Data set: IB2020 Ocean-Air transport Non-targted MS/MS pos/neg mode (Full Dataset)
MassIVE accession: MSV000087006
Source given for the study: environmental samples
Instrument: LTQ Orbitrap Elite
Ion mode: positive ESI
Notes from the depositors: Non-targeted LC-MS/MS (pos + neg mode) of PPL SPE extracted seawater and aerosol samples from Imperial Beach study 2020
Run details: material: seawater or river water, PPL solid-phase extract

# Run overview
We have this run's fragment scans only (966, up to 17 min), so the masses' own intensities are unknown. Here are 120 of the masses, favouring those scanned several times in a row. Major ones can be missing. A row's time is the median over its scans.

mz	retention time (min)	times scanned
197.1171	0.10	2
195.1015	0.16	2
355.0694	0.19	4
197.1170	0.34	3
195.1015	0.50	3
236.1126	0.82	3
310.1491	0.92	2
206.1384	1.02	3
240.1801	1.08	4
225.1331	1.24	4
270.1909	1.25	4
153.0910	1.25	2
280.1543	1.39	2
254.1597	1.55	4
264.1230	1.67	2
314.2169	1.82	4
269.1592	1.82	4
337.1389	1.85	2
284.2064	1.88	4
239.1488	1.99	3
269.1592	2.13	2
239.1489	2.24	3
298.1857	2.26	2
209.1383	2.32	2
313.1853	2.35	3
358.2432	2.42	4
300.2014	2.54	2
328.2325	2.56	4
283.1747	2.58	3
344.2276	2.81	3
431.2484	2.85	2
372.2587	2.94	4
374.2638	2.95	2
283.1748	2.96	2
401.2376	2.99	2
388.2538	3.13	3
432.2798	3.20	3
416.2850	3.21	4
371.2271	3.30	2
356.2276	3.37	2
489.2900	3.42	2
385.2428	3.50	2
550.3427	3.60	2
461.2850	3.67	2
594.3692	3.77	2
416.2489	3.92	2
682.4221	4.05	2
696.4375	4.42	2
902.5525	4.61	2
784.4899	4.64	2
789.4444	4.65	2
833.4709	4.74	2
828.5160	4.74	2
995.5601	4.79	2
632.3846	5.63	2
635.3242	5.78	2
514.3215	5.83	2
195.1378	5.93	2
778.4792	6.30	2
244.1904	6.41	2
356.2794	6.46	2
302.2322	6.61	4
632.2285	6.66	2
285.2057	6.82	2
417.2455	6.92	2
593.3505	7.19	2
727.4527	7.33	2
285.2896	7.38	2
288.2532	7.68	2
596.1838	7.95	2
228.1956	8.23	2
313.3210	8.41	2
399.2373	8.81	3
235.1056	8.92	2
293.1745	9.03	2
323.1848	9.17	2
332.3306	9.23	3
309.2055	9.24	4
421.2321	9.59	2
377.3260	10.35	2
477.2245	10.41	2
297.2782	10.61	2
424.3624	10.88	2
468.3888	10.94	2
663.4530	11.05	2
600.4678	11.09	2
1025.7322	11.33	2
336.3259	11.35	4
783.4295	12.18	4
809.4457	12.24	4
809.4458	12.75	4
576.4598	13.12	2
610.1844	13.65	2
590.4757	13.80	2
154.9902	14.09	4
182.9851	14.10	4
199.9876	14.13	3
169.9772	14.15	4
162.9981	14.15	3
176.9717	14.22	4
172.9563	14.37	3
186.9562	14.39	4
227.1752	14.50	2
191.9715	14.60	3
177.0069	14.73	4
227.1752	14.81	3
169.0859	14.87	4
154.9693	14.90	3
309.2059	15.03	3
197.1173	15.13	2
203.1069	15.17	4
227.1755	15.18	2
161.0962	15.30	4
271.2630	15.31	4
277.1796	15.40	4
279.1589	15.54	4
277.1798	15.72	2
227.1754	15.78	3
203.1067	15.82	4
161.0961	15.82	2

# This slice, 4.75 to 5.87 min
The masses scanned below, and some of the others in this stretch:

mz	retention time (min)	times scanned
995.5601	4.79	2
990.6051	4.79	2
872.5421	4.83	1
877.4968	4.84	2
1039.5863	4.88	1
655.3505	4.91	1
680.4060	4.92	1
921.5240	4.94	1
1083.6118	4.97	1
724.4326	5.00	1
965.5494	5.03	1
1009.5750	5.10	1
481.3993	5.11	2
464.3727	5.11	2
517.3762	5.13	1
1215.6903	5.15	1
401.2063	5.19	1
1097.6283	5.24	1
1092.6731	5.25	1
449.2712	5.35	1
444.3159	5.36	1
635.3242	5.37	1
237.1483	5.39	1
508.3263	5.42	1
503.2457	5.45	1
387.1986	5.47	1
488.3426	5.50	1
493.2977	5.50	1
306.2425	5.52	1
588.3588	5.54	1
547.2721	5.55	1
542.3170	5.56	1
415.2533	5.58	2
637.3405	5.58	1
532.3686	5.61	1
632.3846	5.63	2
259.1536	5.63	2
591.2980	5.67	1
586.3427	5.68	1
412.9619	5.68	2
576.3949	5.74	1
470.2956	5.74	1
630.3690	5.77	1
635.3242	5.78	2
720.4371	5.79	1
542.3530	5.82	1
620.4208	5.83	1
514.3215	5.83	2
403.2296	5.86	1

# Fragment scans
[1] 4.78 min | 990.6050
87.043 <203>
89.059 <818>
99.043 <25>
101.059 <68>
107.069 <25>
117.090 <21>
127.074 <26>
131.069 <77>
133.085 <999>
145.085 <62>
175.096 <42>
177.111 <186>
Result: By mass alone: 133.085 C6H13O3+, 131.069 C6H11O3+, 101.059 C5H9O2+, 89.059 C4H9O2+, 87.043 C4H7O2+. Possible markers: 133.085 (polyethylene glycol unit), 89.059 (polyethylene glycol unit). No formula scored well. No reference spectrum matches.

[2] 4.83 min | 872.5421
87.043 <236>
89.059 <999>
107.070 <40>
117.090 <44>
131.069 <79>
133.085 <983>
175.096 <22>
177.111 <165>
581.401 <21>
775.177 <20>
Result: Likely OCCOCCOCCOCCOCCOCCOCCOCCOCCOCCOCCOCCOCCOCCOCCOCCOCCOCCOCCO (C38H78O20, [M+NH4]+). Class: Organooxygen compounds.
Structure candidates for C38H78O20 [M+NH4]+, most likely first: OCCOCCOCCOCCOCCOCCOCCOCCOCCOCCOCCOCCOCCOCCOCCOCCOCCOCCOCCO, p=0.73; not listed, p=0.27

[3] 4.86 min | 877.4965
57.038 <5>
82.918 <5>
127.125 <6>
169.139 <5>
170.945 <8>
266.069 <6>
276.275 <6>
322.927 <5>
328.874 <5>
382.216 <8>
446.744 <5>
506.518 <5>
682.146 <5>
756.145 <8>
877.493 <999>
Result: Elutes with scan 2, and the two masses fit one molecule, C38H78O20, as [M+NH4]+ there and [M+Na]+ here. The ion is then C38H78NaO20+.

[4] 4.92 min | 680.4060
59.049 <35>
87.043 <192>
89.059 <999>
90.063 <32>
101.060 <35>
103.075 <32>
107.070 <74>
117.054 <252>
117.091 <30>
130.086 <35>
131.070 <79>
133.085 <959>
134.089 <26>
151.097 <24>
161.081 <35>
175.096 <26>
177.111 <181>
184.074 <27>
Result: Ion C29H62NO16+, likely [M+NH4]+ of C29H58O16; structure open. Class: Carboxylic acids and derivatives.
Structure candidates for C29H58O16 [M+NH4]+, most likely first: O=C(O)CCOCCOCCOCCOCCOCCOCCOCCOCCOCCOCCOCCOCCOCCO, p=0.21; COC(=O)COCCOCCOCCOCCOCCOCCOCCOCCOCCOCCOCCOCCOCCO, p=0.11; O=COCCOCCOCCOCCOCCOCCOCCOCCOCCOCCOCCOCCOCCOCCO (in silico), p=0.04; not listed, p=0.64

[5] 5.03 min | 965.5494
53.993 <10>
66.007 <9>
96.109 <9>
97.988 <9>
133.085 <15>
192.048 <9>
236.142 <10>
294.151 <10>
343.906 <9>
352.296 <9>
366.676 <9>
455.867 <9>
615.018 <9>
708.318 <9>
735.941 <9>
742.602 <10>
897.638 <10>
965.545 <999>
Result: Composition C42H86NaO22+; not identified further. This ion alone may not settle the call.

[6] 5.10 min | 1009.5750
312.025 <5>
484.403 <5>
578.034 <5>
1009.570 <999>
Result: Best ion formula, uncertain: C44H90NaO23+. Class: Organooxygen compounds. This ion alone may not settle the call.

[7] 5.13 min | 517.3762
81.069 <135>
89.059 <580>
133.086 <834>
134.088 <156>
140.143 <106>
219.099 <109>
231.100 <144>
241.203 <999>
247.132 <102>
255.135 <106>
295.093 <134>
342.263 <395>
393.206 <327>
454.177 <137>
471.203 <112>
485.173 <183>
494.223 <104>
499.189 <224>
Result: By mass alone: 140.143 C9H18N+, 133.086 C6H13O3+, 89.059 C4H9O2+. Possible markers: 133.086 (polyethylene glycol unit), 89.059 (polyethylene glycol unit). No formula scored well. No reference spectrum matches.

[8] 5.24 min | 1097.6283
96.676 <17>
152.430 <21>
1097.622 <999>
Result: Best ion formula, uncertain: C48H98NaO25+. This ion alone may not settle the call.

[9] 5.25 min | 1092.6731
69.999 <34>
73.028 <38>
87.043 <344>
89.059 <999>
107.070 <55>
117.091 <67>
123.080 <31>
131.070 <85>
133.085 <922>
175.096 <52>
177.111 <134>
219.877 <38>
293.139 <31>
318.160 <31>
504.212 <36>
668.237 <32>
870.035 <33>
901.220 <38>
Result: [M+NH4]+ of C48H98O25; best candidate, uncertain: OCCOCCOCCOCCOCCOCCOCCOCCOCCOCCOCCOCCOCCOCCOCCOCCOCCOCCOCCOCCOCCOCCOCCOCCO.
Structure candidates for C48H98O25 [M+NH4]+, most likely first: OCCOCCOCCOCCOCCOCCOCCOCCOCCOCCOCCOCCOCCOCCOCCOCCOCCOCCOCCOCCOCCOCCOCCOCCO, p=0.70; not listed, p=0.30

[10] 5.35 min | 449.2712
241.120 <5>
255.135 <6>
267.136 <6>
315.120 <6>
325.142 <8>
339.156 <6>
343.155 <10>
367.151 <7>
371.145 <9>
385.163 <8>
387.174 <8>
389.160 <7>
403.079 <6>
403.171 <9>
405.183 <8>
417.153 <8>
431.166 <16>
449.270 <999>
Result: Composition C20H42NaO9+; not identified further. This ion alone may not settle the call.

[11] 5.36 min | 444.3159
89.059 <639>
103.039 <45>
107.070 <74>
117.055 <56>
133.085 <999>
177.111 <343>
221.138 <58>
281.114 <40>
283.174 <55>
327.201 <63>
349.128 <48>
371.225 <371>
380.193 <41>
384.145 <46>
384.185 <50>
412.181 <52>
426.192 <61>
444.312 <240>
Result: Ion C20H46NO9+, likely [M+NH4]+ of C20H42O9; structure open. Class: Organooxygen compounds.
Structure candidates for C20H42O9 [M+NH4]+, most likely first: CC(C)(C)OCCOCCOCCOCCOCCOCCOCCOCCO, p=0.36; CCC(C)OCCOCCOCCOCCOCCOCCOCCOCCO, p=0.06; not listed, p=0.58

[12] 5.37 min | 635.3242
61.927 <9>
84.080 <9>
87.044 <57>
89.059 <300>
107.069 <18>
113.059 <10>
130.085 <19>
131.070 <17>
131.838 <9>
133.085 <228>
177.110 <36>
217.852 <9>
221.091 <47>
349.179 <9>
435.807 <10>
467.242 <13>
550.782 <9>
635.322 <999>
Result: By mass alone: 133.085 C6H13O3+, 130.085 C6H12NO2+, 107.069 C4H11O3+, 89.059 C4H9O2+, 87.044 C4H7O2+. Possible markers: 133.085 (polyethylene glycol unit), 89.059 (polyethylene glycol unit). No formula scored well. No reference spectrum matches.

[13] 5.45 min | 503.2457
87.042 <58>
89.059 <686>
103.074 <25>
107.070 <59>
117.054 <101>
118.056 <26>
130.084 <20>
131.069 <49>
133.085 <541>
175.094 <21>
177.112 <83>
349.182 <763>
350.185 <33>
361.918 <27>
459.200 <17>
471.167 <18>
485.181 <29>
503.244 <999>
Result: By mass alone: 133.085 C6H13O3+, 131.069 C6H11O3+, 117.054 C5H9O3+, 107.070 C4H11O3+, 89.059 C4H9O2+. Possible markers: 133.085 (polyethylene glycol unit), 89.059 (polyethylene glycol unit). No formula scored well. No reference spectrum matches.

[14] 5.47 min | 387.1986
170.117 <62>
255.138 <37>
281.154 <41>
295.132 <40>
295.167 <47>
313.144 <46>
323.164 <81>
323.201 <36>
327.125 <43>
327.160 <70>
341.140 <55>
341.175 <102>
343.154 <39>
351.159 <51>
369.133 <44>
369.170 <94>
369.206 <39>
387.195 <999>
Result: Composition C17H32NaO8+; not identified further. This ion alone may not settle the call.

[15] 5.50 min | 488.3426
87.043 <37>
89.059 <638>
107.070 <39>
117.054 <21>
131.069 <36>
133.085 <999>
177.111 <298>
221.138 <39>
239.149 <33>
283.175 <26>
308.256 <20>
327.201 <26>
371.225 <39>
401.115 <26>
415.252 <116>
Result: Ion C22H50NO10+, likely [M+NH4]+ of C22H46O10; structure open.
Structure candidates for C22H46O10 [M+NH4]+, most likely first: CCCCC(O)COCCOCCOCCOCCOCCOCCOCCOCCO, p=0.17; CC(C)CC(O)COCCOCCOCCOCCOCCOCCOCCOCCO, p=0.04; CCC(C)C(O)COCCOCCOCCOCCOCCOCCOCCOCCO, p=0.04; CCCCOCCOCCOCCOCCOCCOCCOCCOCCOCCO, p=0.04; not listed, p=0.71

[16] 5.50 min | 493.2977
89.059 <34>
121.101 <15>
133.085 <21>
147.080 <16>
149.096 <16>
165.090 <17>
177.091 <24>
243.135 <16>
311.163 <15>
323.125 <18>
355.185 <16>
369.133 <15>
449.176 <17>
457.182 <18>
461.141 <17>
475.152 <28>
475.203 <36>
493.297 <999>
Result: Appears at about the same time as scan 15, and the two masses fit one molecule, C22H46O10, as [M+NH4]+ there and [M+Na]+ here. So this ion is probably C22H46NaO10+.

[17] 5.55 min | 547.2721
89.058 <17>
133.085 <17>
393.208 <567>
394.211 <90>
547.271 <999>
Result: Best ion formula, uncertain: C24H44NaO12+.

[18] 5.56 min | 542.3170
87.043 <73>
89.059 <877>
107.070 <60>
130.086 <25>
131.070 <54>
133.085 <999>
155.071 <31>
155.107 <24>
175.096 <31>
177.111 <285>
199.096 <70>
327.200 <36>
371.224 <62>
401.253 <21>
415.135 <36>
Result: Ion C24H48NO12+, likely [M+NH4]+ of C24H44O12; structure open.

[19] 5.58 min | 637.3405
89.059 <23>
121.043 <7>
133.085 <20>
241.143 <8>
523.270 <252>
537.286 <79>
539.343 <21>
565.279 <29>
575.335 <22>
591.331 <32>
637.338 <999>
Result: Ion C28H54NaO14+, likely [M+Na]+ of C28H54O14; structure open. This ion alone may not settle the call.

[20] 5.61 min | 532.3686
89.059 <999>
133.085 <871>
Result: Ion C24H54NO11+, likely [M+NH4]+ of C24H50O11; structure open. Class: Organooxygen compounds. A better scan would help confirm this.
Structure candidates for C24H50O11 [M+NH4]+, most likely first: CC(CO)OCC(C)OCC(C)OCC(C)OCCOCCOCCOCCOCCOCCO (in silico), p=0.08; CCCCOCCOCCOCCOCCOCCOCCOCCOCCOCCOCCO, p=0.07; CCC(C)OCCOCCOCCOCCOCCOCCOCCOCCOCCOCCO, p=0.04; not listed, p=0.81

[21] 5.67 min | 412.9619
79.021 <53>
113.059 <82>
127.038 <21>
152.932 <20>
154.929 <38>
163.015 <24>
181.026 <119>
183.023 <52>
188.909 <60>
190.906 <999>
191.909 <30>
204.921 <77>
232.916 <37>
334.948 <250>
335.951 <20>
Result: Reads as inorganic or metal-containing ion.

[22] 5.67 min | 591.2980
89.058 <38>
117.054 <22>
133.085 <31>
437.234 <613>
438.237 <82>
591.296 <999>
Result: Ion C26H48NaO13+, likely [M+Na]+ of C26H48O13; structure open. This ion alone may not settle the call.

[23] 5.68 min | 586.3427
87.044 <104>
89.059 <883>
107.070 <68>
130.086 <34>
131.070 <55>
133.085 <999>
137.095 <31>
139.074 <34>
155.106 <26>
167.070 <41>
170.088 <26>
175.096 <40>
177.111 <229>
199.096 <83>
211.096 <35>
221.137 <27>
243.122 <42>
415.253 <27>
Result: Comes out with scan 22, and the two masses fit one molecule, C26H48O13, as [M+Na]+ there and [M+NH4]+ here. That would make the ion C26H52NO13+.

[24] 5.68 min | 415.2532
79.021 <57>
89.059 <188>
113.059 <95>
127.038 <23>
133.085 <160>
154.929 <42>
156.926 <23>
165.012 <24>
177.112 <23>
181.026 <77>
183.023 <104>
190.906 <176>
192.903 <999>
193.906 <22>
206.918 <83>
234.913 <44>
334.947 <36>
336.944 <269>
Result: Composition C18H39O10+; not identified further. Much of the strong signal is not assigned to this ion.

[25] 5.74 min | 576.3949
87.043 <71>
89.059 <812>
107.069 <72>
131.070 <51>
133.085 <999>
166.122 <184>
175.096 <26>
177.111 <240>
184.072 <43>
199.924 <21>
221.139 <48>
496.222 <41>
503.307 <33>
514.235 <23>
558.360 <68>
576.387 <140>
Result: Ion C26H58NO12+, likely [M+NH4]+ of C26H54O12; structure open. Class: Organooxygen compounds.
Structure candidates for C26H54O12 [M+NH4]+, most likely first: CCCCOCCOCCOCCOCCOCCOCCOCCOCCOCCOCCOCCO, p=0.20; CC(C)(C)OCCOCCOCCOCCOCCOCCOCCOCCOCCOCCOCCO (in silico), p=0.04; not listed, p=0.76

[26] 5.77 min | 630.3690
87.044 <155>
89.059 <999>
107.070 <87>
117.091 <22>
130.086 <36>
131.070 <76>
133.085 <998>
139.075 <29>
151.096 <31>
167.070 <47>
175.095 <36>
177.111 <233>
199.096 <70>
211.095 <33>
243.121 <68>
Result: Best ion formula, uncertain: C28H56NO14+.

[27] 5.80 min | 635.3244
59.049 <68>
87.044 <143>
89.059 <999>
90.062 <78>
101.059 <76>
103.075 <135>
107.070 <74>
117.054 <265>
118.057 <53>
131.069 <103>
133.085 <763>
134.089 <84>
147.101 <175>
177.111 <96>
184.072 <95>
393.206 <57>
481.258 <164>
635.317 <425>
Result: By mass alone: 147.101 C7H15O3+, 133.085 C6H13O3+, 117.054 C5H9O3+, 89.059 C4H9O2+, 87.044 C4H7O2+. Possible markers: 133.085 (polyethylene glycol unit), 89.059 (polyethylene glycol unit). No formula scored well. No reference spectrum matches.

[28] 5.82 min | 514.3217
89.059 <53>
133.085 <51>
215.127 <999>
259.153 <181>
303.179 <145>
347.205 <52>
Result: Ion C23H48NO11+, likely [M+NH4]+ of C23H44O11; structure open.
Structure candidates for C23H44O11 [M+NH4]+, most likely first: O=C(O)CCCCCCCC(=O)OCCOCCOCCOCCOCCOCCOCCO (in silico), p=0.15; O=C(CCCCCCCC(=O)OCCOCCOCCOCCO)OCCOCCOCCO (in silico), p=0.07; not listed, p=0.78

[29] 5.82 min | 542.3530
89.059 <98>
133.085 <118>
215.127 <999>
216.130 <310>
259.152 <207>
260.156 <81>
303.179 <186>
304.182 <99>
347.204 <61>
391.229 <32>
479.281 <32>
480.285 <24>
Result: By mass alone: 133.085 C6H13O3+, 89.059 C4H9O2+. No formula scored well. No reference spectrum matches.

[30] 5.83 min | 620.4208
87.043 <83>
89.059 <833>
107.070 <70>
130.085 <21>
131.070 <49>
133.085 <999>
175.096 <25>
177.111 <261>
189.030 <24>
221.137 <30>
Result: Best ion formula, uncertain: C28H62NO13+.

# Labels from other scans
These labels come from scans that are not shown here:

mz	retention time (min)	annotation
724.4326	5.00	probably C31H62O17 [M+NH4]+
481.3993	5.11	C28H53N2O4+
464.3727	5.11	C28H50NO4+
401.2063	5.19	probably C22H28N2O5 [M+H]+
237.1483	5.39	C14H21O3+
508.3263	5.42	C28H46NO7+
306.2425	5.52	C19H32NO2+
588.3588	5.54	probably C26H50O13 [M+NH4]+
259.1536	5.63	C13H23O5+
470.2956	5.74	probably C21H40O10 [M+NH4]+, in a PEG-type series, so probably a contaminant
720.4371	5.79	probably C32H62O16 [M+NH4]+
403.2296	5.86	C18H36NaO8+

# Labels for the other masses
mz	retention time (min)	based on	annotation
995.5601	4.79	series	probably a PEG-type polymer or detergent, one of a series with steps of C2H4O
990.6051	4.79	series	probably a PEG-type polymer or detergent, one of a series with steps of C2H4O
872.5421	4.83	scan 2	likely OCCOCCOCCOCCOCCOCCOCCOCCOCCOCCOCCOCCOCCOCCOCCOCCOCCOCCOCCO, C38H78O20 [M+NH4]+, usually a lab contaminant
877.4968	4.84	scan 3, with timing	probably [M+Na]+ of the molecule that gives 872.5421 (C38H78O20), usually a lab contaminant
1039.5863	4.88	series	probably a PEG-type polymer or detergent, one of a series with steps of C2H4O
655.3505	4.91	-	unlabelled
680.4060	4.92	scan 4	probably C29H58O16 [M+NH4]+
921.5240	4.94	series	probably a PEG-type polymer or detergent, one of a series with steps of C2H4O
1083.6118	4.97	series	probably a PEG-type polymer or detergent, one of a series with steps of C2H4O
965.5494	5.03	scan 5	probably C42H86NaO22+, in a PEG-type series, so probably a contaminant
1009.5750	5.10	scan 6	tentatively C44H90NaO23+, in a PEG-type series, so probably a contaminant
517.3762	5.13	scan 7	unlabelled
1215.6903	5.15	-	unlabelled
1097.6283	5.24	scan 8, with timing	probably [M+Na]+ of the molecule that gives 1092.6731 (C48H98O25), usually a lab contaminant
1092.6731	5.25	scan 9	tentatively OCCOCCOCCOCCOCCOCCOCCOCCOCCOCCOCCOCCOCCOCCOCCOCCOCCOCCOCCOCCOCCOCCOCCOCCO, C48H98O25 [M+NH4]+, usually a lab contaminant
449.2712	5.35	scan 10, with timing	probably [M+Na]+ of the molecule that gives 444.3159 (C20H42O9), in a PEG-type series, so probably a contaminant
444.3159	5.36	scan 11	probably C20H42O9 [M+NH4]+, in a PEG-type series, so probably a contaminant
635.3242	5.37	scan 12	unlabelled
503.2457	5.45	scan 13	unlabelled
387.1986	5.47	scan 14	probably C17H32NaO8+
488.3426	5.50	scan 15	probably C22H46O10 [M+NH4]+, in a PEG-type series, so probably a contaminant
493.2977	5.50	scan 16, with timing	probably [M+Na]+ of the molecule that gives 488.3426 (C22H46O10), in a PEG-type series, so probably a contaminant
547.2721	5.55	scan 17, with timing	probably [M+Na]+ of the molecule that gives 542.3170 (C24H44O12)
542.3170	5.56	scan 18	probably C24H44O12 [M+NH4]+
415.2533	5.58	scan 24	probably C18H39O10+ (the spectrum may be mixed)
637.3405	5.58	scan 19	probably C28H54O14 [M+Na]+
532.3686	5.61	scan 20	probably C24H50O11 [M+NH4]+, in a PEG-type series, so probably a contaminant
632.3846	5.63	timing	probably [M+NH4]+ of the molecule that gives 637.3405 (C28H54O14)
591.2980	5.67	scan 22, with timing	probably [M+Na]+ of the molecule that gives 586.3427 (C26H48O13)
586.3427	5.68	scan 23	probably C26H48O13 [M+NH4]+
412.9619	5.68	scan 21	probably an inorganic or metal-containing ion
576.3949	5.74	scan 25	probably C26H54O12 [M+NH4]+, in a PEG-type series, so probably a contaminant
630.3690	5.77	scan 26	tentatively C28H56NO14+
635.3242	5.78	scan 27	unlabelled
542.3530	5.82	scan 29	unlabelled
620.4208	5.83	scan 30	tentatively C28H62NO13+, in a PEG-type series, so probably a contaminant
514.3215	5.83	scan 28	probably C23H44O11 [M+NH4]+, in a PEG-type series, so probably a contaminant

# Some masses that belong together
- At 4.83 min, 2 masses probably come from one molecule, likely OCCOCCOCCOCCOCCOCCOCCOCCOCCOCCOCCOCCOCCOCCOCCOCCOCCOCCOCCO (C38H78O20), usually a lab contaminant: 872.5421 [M+NH4]+ and 877.4968 [M+Na]+.
- At 5.25 min, 2 masses probably come from one molecule, tentatively OCCOCCOCCOCCOCCOCCOCCOCCOCCOCCOCCOCCOCCOCCOCCOCCOCCOCCOCCOCCOCCOCCOCCOCCO (C48H98O25), usually a lab contaminant: 1092.6731 [M+NH4]+ and 1097.6283 [M+Na]+.
- At 5.36 min, 2 masses probably come from one molecule, C20H42O9, in a PEG-type series, so probably a contaminant: 444.3159 [M+NH4]+ and 449.2712 [M+Na]+.
- At 5.50 min, 2 masses probably come from one molecule, C22H46O10, in a PEG-type series, so probably a contaminant: 488.3426 [M+NH4]+ and 493.2977 [M+Na]+.
- At 5.56 min, 2 masses probably come from one molecule, C24H44O12: 542.3170 [M+NH4]+ and 547.2721 [M+Na]+.
- At 5.58 min, 2 masses probably come from one molecule, C28H54O14: 637.3405 [M+Na]+ and 632.3846 [M+NH4]+.
- At 5.68 min, 2 masses probably come from one molecule, C26H48O13: 586.3427 [M+NH4]+ and 591.2980 [M+Na]+.